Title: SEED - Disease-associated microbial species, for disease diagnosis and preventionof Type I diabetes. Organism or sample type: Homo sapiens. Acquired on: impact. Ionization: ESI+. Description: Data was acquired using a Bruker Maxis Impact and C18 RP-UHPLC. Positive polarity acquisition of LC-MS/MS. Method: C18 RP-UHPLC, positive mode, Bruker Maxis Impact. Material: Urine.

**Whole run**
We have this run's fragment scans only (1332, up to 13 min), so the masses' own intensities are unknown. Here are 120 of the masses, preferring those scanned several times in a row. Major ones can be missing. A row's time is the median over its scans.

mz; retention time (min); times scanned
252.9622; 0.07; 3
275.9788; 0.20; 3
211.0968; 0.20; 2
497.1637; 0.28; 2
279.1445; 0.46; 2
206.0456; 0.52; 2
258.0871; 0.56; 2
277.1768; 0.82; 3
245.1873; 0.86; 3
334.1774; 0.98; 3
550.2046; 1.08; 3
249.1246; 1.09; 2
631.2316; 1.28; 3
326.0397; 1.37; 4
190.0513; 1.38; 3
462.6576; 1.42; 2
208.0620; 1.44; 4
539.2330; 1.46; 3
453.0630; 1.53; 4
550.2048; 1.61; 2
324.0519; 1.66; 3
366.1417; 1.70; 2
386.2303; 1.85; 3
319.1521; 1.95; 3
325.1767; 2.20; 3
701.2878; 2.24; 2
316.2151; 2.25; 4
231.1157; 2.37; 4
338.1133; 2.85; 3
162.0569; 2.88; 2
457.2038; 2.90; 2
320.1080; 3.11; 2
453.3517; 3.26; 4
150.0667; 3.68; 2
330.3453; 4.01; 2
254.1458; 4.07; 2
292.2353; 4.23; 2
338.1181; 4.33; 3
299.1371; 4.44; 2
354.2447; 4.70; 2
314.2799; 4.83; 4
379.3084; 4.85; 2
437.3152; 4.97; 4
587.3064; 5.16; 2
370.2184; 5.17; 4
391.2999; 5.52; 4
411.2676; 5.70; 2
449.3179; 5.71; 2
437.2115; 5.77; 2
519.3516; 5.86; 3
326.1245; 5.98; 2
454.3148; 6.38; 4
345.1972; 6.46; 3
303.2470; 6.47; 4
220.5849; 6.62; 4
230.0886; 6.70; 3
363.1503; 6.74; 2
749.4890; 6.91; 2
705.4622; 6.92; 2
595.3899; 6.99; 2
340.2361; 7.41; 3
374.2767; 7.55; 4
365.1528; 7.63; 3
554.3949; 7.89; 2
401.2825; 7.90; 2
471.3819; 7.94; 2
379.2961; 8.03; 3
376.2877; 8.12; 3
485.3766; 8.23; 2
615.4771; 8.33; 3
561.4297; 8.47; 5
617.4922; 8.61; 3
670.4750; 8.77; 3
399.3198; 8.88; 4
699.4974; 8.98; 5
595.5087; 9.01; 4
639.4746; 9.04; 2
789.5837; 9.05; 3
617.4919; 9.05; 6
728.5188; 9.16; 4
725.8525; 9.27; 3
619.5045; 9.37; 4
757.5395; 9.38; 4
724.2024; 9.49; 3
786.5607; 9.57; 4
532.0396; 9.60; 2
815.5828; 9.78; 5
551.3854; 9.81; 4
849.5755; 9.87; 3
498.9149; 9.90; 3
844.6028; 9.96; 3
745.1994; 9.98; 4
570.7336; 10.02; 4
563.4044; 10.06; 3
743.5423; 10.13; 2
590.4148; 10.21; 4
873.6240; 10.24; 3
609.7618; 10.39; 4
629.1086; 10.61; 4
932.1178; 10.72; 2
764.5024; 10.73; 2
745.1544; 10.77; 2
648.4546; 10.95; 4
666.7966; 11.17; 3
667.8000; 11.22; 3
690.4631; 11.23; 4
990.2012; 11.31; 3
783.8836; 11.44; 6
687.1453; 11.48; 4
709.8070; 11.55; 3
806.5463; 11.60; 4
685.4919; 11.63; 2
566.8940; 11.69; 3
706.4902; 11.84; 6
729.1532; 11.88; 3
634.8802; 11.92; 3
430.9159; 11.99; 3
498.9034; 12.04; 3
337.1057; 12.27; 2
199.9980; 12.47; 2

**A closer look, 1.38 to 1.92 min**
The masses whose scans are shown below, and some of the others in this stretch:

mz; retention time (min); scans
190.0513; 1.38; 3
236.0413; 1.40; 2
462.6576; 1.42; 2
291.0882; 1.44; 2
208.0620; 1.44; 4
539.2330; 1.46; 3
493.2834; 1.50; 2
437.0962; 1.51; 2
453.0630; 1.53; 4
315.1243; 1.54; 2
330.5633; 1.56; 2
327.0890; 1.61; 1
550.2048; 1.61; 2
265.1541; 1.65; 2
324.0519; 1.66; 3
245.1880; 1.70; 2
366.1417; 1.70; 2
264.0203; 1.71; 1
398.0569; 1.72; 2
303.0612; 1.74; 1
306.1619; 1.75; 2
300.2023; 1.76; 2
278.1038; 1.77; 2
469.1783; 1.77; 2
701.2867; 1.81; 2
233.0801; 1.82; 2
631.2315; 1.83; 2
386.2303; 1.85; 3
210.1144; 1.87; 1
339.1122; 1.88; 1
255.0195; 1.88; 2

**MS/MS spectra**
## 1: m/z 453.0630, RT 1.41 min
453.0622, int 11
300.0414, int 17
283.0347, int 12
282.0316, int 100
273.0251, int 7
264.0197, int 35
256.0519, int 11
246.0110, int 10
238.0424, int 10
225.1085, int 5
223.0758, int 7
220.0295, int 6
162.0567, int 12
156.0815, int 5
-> Tentative formulas, best first: C18H17N2O10S+, score 0.09. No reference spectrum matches.

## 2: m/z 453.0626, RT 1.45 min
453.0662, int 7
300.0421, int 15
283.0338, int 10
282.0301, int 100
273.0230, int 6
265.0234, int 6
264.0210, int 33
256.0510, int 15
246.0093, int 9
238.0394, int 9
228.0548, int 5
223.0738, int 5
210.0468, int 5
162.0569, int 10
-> Tentative formulas, best first: C18H17N2O10S+, score 0.10. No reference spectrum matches.

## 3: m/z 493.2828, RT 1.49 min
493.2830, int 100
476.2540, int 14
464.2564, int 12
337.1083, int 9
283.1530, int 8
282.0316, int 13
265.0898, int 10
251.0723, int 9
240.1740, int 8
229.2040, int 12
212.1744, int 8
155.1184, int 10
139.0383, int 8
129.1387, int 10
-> Tentative composition C28H37N4O4+. The call may need more than this one scan.
Peak assignments: 493.2830 C28H37N4O4+ (precursor); 476.2540 C28H34N3O4+; 464.2564 C27H34N3O4+; 251.0723 C16H11O3+; 240.1740 C17H22N+; 229.2040 C11H25N4O+; 212.1744 C11H22N3O+; 155.1184 C8H15N2O+; 139.0383 C7H7O3+; 129.1387 C7H17N2+
Candidates for C28H36N4O4 [M+H]+, with the chance of each: O=C1C2c3cc(ccc3OC2c2ccc(O)cc2)C2CC(O)=NCCCN1CCCCNCCCN2 22%; O=C1CC2NCCCNCCCCN(CCCN1)C(=O)C=Cc1ccc(O)c(c1)Oc1ccc2cc1 5%; O=C1CC2NCCCNCCCCN(CCCN1)C(=O)C1c3c(cccc32)OC1c1ccc(O)cc1 3%; none of these 70%

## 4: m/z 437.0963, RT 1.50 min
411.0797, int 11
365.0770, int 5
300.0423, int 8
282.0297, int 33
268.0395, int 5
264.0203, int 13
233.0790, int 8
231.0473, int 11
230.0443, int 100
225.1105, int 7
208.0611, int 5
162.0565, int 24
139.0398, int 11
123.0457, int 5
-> Tentative composition C20H18N2NaO8+.
Peak assignments: 208.0611 C10H10NO4+; 162.0565 C9H8NO2+; 139.0398 C7H7O3+; 123.0457 C7H7O2+

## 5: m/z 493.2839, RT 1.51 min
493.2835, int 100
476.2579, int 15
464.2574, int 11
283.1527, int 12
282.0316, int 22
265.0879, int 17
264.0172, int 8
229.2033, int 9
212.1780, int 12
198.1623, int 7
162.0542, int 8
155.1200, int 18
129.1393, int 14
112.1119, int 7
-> Losses from the precursor: NH3 to 476.2579. Small ions: 129.1393 C7H17N2+, 112.1119 C7H14N+. No confident formula. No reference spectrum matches.

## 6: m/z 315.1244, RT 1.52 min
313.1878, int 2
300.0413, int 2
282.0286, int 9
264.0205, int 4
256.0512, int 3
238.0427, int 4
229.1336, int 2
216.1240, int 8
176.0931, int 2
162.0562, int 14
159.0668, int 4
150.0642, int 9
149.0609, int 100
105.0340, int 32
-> Likely Diethylene glycol dibenzoate, O=C(OCCOCCOC(=O)c1ccccc1)c1ccccc1 or a close isomer (C18H18O5, [M+H]+).
Peak assignments: 149.0609 C9H9O2+; 105.0340 C7H5O+
Candidates for C18H18O5 [M+H]+, with the chance of each: Diethylene glycol dibenzoate, O=C(OCCOCCOC(=O)c1ccccc1)c1ccccc1 43%; none of these 57%

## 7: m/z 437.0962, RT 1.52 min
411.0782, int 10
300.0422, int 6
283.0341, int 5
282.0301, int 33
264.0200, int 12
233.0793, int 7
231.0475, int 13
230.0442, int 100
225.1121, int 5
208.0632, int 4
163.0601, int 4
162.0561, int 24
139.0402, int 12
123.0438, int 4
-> Tentative composition C20H18N2NaO8+.
Peak assignments: 162.0561 C9H8NO2+; 139.0402 C7H7O3+; 123.0438 C7H7O2+

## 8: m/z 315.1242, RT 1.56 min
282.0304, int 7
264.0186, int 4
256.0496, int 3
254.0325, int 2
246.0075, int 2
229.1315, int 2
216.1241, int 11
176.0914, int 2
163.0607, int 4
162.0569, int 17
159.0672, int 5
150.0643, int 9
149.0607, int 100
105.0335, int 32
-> Likely Diethylene glycol dibenzoate, O=C(OCCOCCOC(=O)c1ccccc1)c1ccccc1 or a close isomer (C18H18O5, [M+H]+).
Peak assignments: 159.0672 C7H11O4+; 149.0607 C9H9O2+; 105.0335 C7H5O+
Candidates for C18H18O5 [M+H]+, with the chance of each: Diethylene glycol dibenzoate, O=C(OCCOCCOC(=O)c1ccccc1)c1ccccc1 42%; none of these 58%

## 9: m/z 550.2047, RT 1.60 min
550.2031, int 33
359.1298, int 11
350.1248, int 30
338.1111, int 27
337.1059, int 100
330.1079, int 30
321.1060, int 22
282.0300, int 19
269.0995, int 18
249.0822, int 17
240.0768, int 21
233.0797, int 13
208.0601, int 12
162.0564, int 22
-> Tentative formulas, best first: C23H37NO12P+, score 0.16; C28H33NNaO9+, score 0.10. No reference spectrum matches.

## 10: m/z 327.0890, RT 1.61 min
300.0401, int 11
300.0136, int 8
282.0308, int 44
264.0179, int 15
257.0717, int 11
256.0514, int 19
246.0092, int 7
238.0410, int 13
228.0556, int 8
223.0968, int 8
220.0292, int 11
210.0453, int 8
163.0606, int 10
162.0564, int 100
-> Losses from the precursor: C2H7N to 282.0308. Tentative formulas, best first: C19H11N4O2+, score 0.12. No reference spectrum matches.

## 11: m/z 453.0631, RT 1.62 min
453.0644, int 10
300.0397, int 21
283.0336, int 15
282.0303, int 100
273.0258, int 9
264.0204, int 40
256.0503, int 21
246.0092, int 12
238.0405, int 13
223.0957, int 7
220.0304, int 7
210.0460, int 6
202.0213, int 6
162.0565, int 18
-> Tentative formulas, best first: C15H21N2O10S2+, score 0.10. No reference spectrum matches.

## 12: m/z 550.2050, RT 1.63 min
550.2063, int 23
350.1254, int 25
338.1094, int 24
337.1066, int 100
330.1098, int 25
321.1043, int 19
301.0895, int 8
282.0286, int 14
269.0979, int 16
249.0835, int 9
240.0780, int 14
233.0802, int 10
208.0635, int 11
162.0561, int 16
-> Tentative formulas, best first: C23H37NO12P+, score 0.10. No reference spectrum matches.

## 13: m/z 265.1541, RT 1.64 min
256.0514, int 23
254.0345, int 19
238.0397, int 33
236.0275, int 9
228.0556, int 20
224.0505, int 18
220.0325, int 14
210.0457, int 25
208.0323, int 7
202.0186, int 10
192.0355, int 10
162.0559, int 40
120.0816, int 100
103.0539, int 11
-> Tentative composition C14H21N2O3+. This scan alone may not settle the call. Some main peaks are unassigned, so the spectrum may be mixed.

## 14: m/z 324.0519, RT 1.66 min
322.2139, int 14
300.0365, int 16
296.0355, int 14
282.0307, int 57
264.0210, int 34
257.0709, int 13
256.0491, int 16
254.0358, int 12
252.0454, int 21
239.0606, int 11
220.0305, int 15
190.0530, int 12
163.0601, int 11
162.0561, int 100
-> Tentative formulas, best first: C17H11ClN3O2+, score 0.23. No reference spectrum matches.

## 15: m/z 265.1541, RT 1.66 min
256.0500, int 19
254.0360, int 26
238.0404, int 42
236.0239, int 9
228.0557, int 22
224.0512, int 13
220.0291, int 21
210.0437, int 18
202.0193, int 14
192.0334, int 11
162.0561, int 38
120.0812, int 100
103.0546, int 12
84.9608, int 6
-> Tentative composition C14H21N2O3+. Some main peaks are unassigned, so the spectrum may be mixed.

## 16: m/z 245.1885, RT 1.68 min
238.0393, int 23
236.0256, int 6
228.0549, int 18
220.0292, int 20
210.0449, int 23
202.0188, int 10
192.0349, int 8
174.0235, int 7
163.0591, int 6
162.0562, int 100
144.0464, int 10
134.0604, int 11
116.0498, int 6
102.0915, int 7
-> Ion formula C12H25N2O3+; adduct and structure open. This scan alone may not settle the call. Some main peaks are unassigned, so the spectrum may be mixed.

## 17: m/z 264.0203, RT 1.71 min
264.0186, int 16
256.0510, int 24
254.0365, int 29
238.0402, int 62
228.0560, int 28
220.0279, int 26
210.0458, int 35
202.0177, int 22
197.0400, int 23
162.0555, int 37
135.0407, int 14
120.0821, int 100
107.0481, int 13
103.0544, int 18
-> No confident formula. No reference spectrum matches.

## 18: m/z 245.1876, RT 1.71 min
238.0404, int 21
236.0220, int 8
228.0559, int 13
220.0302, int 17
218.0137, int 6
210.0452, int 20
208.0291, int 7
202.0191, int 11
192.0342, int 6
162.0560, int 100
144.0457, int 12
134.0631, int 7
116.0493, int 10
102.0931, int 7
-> Tentative composition C12H25N2O3+. This scan alone may not settle the call. Some main peaks are unassigned, so the spectrum may be mixed.

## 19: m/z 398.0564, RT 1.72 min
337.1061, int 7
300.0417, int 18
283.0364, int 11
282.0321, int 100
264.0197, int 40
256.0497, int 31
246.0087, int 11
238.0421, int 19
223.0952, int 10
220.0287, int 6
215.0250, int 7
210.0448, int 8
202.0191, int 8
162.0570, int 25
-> Likely metal adduct ion.

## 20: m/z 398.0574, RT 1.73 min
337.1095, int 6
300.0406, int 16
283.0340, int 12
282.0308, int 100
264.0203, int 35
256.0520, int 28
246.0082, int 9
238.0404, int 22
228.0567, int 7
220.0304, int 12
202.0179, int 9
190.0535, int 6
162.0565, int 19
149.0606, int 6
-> Likely metal adduct ion.

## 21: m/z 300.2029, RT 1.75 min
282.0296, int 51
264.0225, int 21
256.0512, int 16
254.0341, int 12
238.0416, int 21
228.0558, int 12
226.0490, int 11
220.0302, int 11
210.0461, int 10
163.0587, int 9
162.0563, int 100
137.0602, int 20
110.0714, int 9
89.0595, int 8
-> Ion formula C12H30NO7+; adduct and structure open. This scan alone may not settle the call. Some main peaks are unassigned, so the spectrum may be mixed.

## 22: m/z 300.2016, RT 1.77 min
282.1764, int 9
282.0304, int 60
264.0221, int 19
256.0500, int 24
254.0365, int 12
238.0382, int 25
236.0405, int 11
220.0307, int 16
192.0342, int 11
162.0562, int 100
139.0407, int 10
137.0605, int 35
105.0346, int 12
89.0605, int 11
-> Tentative composition C12H30NO7+. This scan alone may not settle the call.

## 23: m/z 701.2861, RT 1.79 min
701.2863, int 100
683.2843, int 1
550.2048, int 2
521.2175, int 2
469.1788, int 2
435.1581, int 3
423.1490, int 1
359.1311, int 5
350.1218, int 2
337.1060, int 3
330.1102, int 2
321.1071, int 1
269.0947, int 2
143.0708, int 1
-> Losses from the precursor: C6H12O6 to 521.2175. No confident formula. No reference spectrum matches.

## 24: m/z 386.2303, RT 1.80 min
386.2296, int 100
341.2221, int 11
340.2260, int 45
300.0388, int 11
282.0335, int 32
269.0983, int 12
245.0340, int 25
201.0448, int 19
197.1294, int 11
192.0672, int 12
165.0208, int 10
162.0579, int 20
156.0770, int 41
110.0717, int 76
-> Losses from the precursor: CH2O2 to 340.2260. Tentative formulas, best first: C18H32N3O6+, score 0.24. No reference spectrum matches.

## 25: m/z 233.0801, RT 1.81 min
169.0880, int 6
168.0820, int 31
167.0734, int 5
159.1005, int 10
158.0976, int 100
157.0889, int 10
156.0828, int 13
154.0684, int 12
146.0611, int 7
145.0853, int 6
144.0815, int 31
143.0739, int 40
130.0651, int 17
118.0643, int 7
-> Probably not a sample metabolite as such: calcium adduct ion, CaC7H17N2O4+.

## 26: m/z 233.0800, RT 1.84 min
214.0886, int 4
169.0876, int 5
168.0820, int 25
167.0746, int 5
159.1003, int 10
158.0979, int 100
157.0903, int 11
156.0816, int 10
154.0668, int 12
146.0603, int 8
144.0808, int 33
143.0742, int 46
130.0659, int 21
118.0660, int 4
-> Probably not a sample metabolite as such: calcium adduct ion, CaC7H17N2O4+.

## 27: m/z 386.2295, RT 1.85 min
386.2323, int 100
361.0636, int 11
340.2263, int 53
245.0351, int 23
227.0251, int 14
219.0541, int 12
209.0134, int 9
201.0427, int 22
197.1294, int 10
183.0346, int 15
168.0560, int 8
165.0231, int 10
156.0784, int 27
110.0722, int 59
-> Losses from the precursor: CH2O2 to 340.2263. No confident formula. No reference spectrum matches.

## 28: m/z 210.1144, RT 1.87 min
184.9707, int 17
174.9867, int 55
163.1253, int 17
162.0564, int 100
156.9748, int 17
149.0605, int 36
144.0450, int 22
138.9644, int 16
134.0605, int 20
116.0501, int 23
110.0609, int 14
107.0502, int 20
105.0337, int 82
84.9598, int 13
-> Tentative composition C11H16NO3+. The call may need more than this one scan.
Peak assignments: 162.0564 C9H8NO2+; 149.0605 C9H9O2+; 144.0450 C9H6NO+; 134.0605 C8H8NO+; 116.0501 C8H6N+; 110.0609 C6H8NO+; 107.0502 C7H7O+; 105.0337 C7H5O+

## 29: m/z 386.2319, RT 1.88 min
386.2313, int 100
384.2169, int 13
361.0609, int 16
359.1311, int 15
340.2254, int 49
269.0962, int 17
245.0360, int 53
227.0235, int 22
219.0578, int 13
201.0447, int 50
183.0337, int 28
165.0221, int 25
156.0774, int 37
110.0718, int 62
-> Losses from the precursor: CH2O2 to 340.2254. No confident formula. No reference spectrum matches.

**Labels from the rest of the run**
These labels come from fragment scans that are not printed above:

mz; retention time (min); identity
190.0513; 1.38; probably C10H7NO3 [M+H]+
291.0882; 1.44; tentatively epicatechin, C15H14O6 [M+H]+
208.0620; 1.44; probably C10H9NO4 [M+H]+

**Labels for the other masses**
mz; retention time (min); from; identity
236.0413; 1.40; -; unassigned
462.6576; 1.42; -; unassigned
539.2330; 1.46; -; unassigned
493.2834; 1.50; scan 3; tentatively C28H37N4O4+
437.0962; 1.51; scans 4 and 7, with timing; probably [2M+Na]+ of the molecule that gives 208.0620 (C10H9NO4)
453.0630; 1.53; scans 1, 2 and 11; unassigned
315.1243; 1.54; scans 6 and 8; likely Diethylene glycol dibenzoate or an isomer, C18H18O5 [M+H]+, usually a lab contaminant
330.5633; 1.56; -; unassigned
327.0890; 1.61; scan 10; unassigned
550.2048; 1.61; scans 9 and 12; unassigned
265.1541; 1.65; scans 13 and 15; tentatively C14H21N2O3+ (the spectrum may be mixed)
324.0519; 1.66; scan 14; unassigned
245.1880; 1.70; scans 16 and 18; probably C12H25N2O3+ (the spectrum may be mixed)
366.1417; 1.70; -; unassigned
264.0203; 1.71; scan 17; unassigned
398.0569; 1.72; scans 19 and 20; probably a metal adduct ion
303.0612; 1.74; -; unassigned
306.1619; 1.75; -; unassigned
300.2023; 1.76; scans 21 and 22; probably C12H30NO7+ (the spectrum may be mixed)
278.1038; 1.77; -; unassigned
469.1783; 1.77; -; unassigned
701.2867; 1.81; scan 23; unassigned
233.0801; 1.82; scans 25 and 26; probably a calcium adduct ion
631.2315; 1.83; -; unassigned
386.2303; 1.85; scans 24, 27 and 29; unassigned
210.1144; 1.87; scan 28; tentatively C11H16NO3+
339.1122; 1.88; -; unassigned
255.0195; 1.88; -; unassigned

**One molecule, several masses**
- At 1.44 min, 2 masses probably come from one molecule, C10H9NO4: 208.0620 [M+H]+ and 437.0962 [2M+Na]+.